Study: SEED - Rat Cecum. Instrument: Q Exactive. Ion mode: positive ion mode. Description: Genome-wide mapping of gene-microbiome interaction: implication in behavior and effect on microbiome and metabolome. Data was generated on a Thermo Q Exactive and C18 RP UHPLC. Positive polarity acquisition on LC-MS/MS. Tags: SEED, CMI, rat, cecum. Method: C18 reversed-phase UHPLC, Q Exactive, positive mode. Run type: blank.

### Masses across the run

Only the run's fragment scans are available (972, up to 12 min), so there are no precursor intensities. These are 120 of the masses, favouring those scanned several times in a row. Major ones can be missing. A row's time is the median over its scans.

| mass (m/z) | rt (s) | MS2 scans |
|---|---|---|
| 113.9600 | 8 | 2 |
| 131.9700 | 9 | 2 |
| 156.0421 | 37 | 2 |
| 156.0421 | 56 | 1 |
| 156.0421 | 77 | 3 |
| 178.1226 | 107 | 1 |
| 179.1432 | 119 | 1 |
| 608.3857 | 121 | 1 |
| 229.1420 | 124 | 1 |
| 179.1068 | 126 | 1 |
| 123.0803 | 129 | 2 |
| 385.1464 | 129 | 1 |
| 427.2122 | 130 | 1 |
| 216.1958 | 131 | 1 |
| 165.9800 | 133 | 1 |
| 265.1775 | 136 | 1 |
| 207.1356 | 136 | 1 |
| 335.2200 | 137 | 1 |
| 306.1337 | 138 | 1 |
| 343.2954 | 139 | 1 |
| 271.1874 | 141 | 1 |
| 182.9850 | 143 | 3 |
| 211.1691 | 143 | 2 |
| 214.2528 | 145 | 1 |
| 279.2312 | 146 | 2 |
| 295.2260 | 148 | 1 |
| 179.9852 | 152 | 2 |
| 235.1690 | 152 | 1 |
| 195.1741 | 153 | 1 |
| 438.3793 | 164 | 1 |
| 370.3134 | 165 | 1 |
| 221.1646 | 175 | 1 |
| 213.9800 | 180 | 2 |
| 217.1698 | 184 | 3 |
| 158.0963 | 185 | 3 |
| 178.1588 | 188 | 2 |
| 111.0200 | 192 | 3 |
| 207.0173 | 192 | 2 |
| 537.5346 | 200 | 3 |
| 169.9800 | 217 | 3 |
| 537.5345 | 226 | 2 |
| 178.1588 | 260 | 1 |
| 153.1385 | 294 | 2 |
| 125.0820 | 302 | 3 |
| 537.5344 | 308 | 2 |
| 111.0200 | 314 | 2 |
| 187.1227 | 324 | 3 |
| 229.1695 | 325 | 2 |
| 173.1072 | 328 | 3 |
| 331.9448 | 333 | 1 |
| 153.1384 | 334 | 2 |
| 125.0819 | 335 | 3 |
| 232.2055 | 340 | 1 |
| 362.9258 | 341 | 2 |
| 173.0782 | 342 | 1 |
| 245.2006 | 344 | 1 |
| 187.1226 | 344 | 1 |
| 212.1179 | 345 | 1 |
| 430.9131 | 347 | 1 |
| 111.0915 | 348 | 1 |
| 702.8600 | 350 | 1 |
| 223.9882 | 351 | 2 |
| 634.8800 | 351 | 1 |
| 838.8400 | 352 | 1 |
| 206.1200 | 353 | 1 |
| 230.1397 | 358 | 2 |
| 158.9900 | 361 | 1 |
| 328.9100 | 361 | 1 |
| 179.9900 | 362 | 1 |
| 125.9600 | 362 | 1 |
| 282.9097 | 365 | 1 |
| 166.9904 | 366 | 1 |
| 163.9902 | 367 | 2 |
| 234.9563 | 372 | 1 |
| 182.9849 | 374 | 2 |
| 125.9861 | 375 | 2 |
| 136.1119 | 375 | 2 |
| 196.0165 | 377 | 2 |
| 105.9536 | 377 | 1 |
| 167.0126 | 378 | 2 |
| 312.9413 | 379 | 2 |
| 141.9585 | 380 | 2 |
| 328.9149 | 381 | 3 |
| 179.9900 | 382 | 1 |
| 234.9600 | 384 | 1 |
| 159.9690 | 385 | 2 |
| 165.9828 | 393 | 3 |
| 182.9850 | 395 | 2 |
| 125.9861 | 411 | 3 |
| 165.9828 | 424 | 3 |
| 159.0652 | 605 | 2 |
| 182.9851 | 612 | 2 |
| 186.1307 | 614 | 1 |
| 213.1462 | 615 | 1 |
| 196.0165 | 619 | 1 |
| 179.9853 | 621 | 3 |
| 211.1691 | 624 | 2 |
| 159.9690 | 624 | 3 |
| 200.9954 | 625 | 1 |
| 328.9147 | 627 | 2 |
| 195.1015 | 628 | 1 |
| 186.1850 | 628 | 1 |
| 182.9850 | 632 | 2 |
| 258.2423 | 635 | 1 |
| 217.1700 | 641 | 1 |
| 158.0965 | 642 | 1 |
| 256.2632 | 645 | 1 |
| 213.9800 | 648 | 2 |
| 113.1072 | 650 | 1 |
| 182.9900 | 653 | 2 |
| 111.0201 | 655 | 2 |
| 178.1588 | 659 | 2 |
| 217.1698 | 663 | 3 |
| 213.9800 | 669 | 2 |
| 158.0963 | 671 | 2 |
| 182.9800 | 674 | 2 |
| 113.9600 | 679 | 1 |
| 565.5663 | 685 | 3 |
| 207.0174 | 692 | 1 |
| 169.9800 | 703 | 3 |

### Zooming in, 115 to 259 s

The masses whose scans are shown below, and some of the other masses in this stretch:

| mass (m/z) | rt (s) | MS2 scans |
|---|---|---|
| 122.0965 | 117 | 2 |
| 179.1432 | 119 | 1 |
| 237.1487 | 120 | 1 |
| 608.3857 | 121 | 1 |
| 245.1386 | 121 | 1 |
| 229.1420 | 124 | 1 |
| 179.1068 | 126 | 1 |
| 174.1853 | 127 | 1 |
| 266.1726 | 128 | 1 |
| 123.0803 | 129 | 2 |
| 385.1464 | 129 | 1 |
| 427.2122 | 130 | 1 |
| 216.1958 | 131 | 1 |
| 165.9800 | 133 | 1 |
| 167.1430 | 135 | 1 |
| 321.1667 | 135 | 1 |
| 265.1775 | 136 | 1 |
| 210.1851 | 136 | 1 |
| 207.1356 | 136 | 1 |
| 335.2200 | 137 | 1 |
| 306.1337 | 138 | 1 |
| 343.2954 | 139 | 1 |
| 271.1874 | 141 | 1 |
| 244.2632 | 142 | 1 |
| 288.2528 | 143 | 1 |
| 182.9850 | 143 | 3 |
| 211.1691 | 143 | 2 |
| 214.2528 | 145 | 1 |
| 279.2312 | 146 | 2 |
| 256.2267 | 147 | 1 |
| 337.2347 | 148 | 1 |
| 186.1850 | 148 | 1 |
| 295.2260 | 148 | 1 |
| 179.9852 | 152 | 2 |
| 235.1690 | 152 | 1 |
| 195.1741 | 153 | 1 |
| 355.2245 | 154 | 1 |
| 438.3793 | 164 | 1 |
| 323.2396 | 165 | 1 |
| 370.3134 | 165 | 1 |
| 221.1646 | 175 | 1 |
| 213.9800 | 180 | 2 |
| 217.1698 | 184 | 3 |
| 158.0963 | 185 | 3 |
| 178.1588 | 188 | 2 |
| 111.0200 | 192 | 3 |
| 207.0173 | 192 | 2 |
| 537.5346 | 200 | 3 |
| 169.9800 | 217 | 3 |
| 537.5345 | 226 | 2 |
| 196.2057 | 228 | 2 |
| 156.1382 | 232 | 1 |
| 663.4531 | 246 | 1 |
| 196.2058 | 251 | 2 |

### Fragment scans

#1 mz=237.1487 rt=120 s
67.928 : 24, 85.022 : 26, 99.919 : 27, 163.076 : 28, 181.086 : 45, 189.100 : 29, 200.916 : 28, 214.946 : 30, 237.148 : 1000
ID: Ion formula C14H21O3+; adduct and structure open. A better scan would help confirm this.

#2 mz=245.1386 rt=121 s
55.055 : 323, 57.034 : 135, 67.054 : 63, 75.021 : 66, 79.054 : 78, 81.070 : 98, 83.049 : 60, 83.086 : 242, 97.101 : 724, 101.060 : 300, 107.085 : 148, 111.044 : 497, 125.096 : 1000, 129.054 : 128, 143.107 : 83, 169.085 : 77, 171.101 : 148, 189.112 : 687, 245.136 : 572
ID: Precursor loses C6H10O5 to 83.086. Ranked ion formulas (unconfirmed): C12H21O5+, score 0.85. If right, neutral C12H20O5, [M+H]+. Assuming C12H21O5+: assigned ions: 189.112 C9H17O4+, 171.101 C9H15O3+, 169.085 C9H13O3+, 143.107 C8H15O2+, 129.054 C6H9O3+, 125.096 C8H13O+, 111.044 C6H7O2+, 107.085 C8H11+, 101.060 C5H9O2+, 97.101 C7H13+, 83.086 C6H11+, 83.049 C5H7O+, 81.070 C6H9+, 79.054 C6H7+, 67.054 C5H7+, 57.034 C3H5O+, 55.055 C4H7+.

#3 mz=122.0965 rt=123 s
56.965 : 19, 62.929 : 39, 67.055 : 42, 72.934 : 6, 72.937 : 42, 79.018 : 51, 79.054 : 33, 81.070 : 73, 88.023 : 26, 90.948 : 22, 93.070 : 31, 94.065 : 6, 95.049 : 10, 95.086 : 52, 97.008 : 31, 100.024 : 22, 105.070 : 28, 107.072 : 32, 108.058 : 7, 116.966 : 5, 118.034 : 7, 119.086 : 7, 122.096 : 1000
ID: Ion formula C8H12N+; adduct and structure open. (p = 1.00).
Fragment ions:
- 122.096 precursor
- 107.072 C7H9N+•
- 105.070 C8H9+ (NH3 lost)
- 95.086 C7H11+ (HCN lost)
- 94.065 C6H8N+ (C2H4 lost)
- 93.070 C7H9+ (CH3N lost)
- 81.070 C6H9+ (C2H3N lost)
- 79.054 C6H7+ (C2H5N lost)
- 67.055 C5H7+ (C3H5N lost)

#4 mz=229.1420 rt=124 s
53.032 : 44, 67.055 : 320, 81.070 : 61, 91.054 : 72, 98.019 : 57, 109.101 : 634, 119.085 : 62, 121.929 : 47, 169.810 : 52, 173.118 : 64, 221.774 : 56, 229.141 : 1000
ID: Ranked ion formulas (unconfirmed): C11H18N4Na+, score 0.10.

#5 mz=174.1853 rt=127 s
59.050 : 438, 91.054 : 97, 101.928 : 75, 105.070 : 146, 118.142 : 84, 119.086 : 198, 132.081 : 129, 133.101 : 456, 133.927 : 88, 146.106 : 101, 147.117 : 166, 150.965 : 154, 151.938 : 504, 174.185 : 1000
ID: Tentative composition C10H24NO+. A better scan would help confirm this.

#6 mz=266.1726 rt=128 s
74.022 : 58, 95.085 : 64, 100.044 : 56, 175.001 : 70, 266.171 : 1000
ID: Tentative composition C13H25NNaO3+. Another ion of the same compound would help confirm this.

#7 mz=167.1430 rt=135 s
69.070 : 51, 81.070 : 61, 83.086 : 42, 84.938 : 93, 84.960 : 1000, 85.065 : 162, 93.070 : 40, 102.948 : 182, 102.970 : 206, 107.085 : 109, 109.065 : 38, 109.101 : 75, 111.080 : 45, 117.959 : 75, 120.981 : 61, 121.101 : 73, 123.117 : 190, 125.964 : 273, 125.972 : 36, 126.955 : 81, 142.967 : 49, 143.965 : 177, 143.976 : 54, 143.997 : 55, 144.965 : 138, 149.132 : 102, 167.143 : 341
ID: Reads as inorganic or metal-containing ion. (p = 0.80)

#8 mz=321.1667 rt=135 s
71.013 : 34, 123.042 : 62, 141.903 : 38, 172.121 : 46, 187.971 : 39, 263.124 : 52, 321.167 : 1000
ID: Tentative composition C16H26NaO5+. A better scan would help confirm this. (p = 0.86).
Fragment ions:
- 321.167 precursor
- 123.042 C5H8NaO2+
- 71.013 C3H3O2+

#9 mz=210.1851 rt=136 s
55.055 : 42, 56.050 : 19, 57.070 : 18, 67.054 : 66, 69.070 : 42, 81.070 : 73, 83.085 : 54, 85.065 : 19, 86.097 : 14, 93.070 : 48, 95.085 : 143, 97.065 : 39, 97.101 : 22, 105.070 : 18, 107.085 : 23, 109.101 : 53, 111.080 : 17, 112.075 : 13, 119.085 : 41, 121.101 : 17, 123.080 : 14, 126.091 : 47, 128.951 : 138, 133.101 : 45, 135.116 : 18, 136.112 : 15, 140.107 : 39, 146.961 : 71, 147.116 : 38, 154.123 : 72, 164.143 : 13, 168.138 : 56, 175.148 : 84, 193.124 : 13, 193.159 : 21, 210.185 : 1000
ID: Ion formula C13H24NO+; adduct and structure open. (p = 0.96).
Fragment ions:
- 210.185 precursor
- 193.159 C13H21O+ (NH3 lost)
- 175.148 C13H19+ (H2O + NH3 lost)
- 168.138 C10H18NO+ (C3H6 lost)
- 164.143 C11H18N+ (C2H6O lost)
- 154.123 C9H16NO+ (C4H8 lost)
- 147.116 C11H15+
- 140.107 C8H14NO+ (C5H10 lost)
- 136.112 C9H14N+ (C4H10O lost)
- 135.116 C10H15+ (C3H9NO lost)
- 133.101 C10H13+
- 126.091 C7H12NO+ (C6H12 lost)
- 123.080 C8H11O+ (C5H13N lost)
- 121.101 C9H13+ (C4H11NO lost)
- 112.075 C6H10NO+ (C7H14 lost)
- 111.080 C7H11O+ (C6H13N lost)
- 109.101 C8H13+
- 107.085 C8H11+
- 105.070 C8H9+
- 97.101 C7H13+
- 97.065 C6H9O+
- 95.085 C7H11+
- 93.070 C7H9+
- 86.097 C5H12N+
- 85.065 C5H9O+
- 83.085 C6H11+
- 81.070 C6H9+
- 69.070 C5H9+
- 67.054 C5H7+
- 57.070 C4H9+
- 56.050 C3H6N+
- 55.055 C4H7+

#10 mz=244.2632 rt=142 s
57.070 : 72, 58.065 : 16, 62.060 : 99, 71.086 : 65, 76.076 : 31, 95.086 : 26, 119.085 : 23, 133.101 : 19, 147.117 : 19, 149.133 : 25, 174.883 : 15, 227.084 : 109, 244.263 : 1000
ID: Likely formula C15H33NO ([M+H]+, ion C15H34NO+). (p = 0.84).
Chance of each structure for C15H33NO [M+H]+:
- laurixamine, CCCCCCCCCCCCOCCCN, p=14%
- 2-(tridecan-2-ylamino)ethanol, CCCCCCCCCCCC(C)NCCO, p=7%
- something else, p=79%
Fragment ions:
- 244.263 precursor
- 95.086 C7H11+
- 76.076 C3H10NO+
- 71.086 C5H11+
- 62.060 C2H8NO+
- 58.065 C3H8N+
- 57.070 C4H9+

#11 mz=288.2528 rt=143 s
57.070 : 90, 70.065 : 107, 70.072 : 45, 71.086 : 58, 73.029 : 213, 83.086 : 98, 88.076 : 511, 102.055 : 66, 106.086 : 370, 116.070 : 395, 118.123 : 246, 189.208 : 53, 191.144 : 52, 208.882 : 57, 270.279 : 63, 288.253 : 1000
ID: Likely formula C16H33NO3 ([M+H]+, ion C16H34NO3+). (p = 0.80).
Fragment ions:
- 288.253 precursor
- 118.123 C6H16NO+
- 116.070 C5H10NO2+
- 106.086 C4H12NO2+
- 102.055 C4H8NO2+
- 88.076 C4H10NO+
- 83.086 C6H11+
- 73.029 C3H5O2+
- 71.086 C5H11+
- 70.065 C4H8N+
- 57.070 C4H9+

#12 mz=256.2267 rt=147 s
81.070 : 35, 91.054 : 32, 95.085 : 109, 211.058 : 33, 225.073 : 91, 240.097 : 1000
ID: Likely formula C15H26O2 ([M+NH4]+, ion C15H30NO2+). Much of the strong signal is not assigned to this ion.

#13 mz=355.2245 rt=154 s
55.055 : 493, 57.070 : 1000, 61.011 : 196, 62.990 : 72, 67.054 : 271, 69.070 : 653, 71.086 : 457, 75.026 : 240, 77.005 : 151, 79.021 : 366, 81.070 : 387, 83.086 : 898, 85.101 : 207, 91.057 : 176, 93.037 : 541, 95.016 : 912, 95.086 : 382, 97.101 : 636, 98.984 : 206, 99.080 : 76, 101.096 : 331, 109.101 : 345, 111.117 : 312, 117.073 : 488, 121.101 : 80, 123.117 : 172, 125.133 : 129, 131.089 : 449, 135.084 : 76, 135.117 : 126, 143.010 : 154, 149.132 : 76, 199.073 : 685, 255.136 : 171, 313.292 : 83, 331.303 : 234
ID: No confident match or formula.

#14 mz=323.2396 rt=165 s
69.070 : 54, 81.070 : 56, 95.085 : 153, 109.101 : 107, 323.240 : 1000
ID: Tentative composition C20H35OS+. Another ion of the same compound would help confirm this. (p = 0.69).
Fragment ions:
- 323.240 precursor
- 109.101 C8H13+
- 95.085 C7H11+
- 81.070 C6H9+
- 69.070 C5H9+

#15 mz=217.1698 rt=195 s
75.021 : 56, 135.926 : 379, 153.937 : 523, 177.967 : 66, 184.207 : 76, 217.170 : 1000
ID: Tentative composition C14H21N2+.

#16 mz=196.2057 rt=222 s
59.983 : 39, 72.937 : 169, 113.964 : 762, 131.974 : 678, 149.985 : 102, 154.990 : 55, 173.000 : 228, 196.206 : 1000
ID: Reads as inorganic or metal-containing ion. (p = 0.80)

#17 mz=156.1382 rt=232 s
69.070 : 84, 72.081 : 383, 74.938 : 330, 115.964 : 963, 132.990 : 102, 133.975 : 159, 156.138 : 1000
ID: Likely formula C9H17NO ([M+H]+, ion C9H18NO+).

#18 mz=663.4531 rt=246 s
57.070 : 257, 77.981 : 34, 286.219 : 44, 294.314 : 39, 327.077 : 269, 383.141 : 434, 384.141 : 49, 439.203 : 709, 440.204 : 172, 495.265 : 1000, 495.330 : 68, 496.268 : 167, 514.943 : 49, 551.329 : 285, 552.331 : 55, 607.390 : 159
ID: Likely Tris(2,4-di-tert-butylphenyl)phosphate, CC(C)(C)c1ccc(OP(=O)(Oc2ccc(C(C)(C)C)cc2C(C)(C)C)Oc2ccc(C(C)(C)C)cc2C(C)(C)C)c(C(C)(C)C)c1 (C42H63O4P, [M+H]+). (p = 0.81).
Chance of each structure for C42H63O4P [M+H]+:
- Tris(2,4-di-tert-butylphenyl)phosphate, CC(C)(C)c1ccc(OP(=O)(Oc2ccc(C(C)(C)C)cc2C(C)(C)C)Oc2ccc(C(C)(C)C)cc2C(C)(C)C)c(C(C)(C)C)c1, p=81%
- something else, p=19%
Fragment ions:
- 607.390 C38H56O4P+ (C4H8 lost)
- 551.329 C34H48O4P+
- 495.265 C30H40O4P+
- 439.203 C26H32O4P+
- 383.141 C22H24O4P+
- 327.077 C18H16O4P+
- 57.070 C4H9+ from *C(C)(C)C

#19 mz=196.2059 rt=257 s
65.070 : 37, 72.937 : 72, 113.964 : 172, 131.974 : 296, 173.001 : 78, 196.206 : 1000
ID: Reads as inorganic or metal-containing ion. (p = 0.80)

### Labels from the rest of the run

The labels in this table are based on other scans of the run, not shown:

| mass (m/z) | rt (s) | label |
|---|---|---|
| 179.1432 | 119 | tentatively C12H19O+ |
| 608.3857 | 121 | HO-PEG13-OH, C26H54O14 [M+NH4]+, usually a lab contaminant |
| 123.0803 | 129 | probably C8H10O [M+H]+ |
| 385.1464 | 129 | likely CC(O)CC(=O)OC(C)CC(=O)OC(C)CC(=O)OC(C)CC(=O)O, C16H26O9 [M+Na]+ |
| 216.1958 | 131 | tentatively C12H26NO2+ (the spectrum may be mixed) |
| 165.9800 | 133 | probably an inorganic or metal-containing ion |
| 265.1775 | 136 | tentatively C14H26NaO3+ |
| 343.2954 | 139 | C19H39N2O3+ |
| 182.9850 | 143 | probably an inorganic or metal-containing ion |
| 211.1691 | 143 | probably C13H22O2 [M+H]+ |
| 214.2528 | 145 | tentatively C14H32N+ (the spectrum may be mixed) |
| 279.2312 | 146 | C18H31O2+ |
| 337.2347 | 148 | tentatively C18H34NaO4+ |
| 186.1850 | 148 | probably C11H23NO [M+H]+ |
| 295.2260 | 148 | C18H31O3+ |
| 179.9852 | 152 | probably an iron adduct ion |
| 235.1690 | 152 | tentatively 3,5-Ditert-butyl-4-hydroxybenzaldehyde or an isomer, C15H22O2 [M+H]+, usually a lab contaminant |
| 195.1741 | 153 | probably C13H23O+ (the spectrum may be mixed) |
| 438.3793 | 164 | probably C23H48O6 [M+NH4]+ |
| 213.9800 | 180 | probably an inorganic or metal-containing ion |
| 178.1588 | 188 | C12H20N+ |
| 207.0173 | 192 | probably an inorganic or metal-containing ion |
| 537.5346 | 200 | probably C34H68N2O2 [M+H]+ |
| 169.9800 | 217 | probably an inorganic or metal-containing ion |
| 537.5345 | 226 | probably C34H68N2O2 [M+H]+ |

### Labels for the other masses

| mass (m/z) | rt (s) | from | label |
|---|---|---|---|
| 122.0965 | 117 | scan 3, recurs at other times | C8H12N+ (perhaps background, or a peak's tail) |
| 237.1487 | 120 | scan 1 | probably C14H21O3+ |
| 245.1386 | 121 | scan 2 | no label |
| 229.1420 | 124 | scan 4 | no label |
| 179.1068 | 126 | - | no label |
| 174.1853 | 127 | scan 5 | tentatively C10H24NO+ |
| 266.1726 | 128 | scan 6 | tentatively C13H25NNaO3+ |
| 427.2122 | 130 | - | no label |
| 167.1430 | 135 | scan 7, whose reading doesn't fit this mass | no label |
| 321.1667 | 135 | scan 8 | tentatively C16H26NaO5+ |
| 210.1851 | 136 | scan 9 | C13H24NO+ |
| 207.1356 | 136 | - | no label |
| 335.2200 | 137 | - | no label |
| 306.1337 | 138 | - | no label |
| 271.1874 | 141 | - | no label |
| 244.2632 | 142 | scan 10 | probably C15H33NO [M+H]+ |
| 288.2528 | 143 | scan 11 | probably C16H33NO3 [M+H]+ |
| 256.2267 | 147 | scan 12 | probably C15H26O2 [M+NH4]+ (the spectrum may be mixed) |
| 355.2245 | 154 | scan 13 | no label |
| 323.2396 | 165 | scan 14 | tentatively C20H35OS+ |
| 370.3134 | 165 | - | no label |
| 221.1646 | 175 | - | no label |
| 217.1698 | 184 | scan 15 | tentatively C14H21N2+ |
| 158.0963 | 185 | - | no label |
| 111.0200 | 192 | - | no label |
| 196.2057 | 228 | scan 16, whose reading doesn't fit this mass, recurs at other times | no label (perhaps background, or a peak's tail) |
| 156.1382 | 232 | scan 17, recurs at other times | probably C9H17NO [M+H]+ (perhaps background, or a peak's tail) |
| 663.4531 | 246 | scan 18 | likely Tris(2,4-di-tert-butylphenyl)phosphate, C42H63O4P [M+H]+, usually a lab contaminant |
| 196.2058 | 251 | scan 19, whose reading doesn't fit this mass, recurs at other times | no label (perhaps background, or a peak's tail) |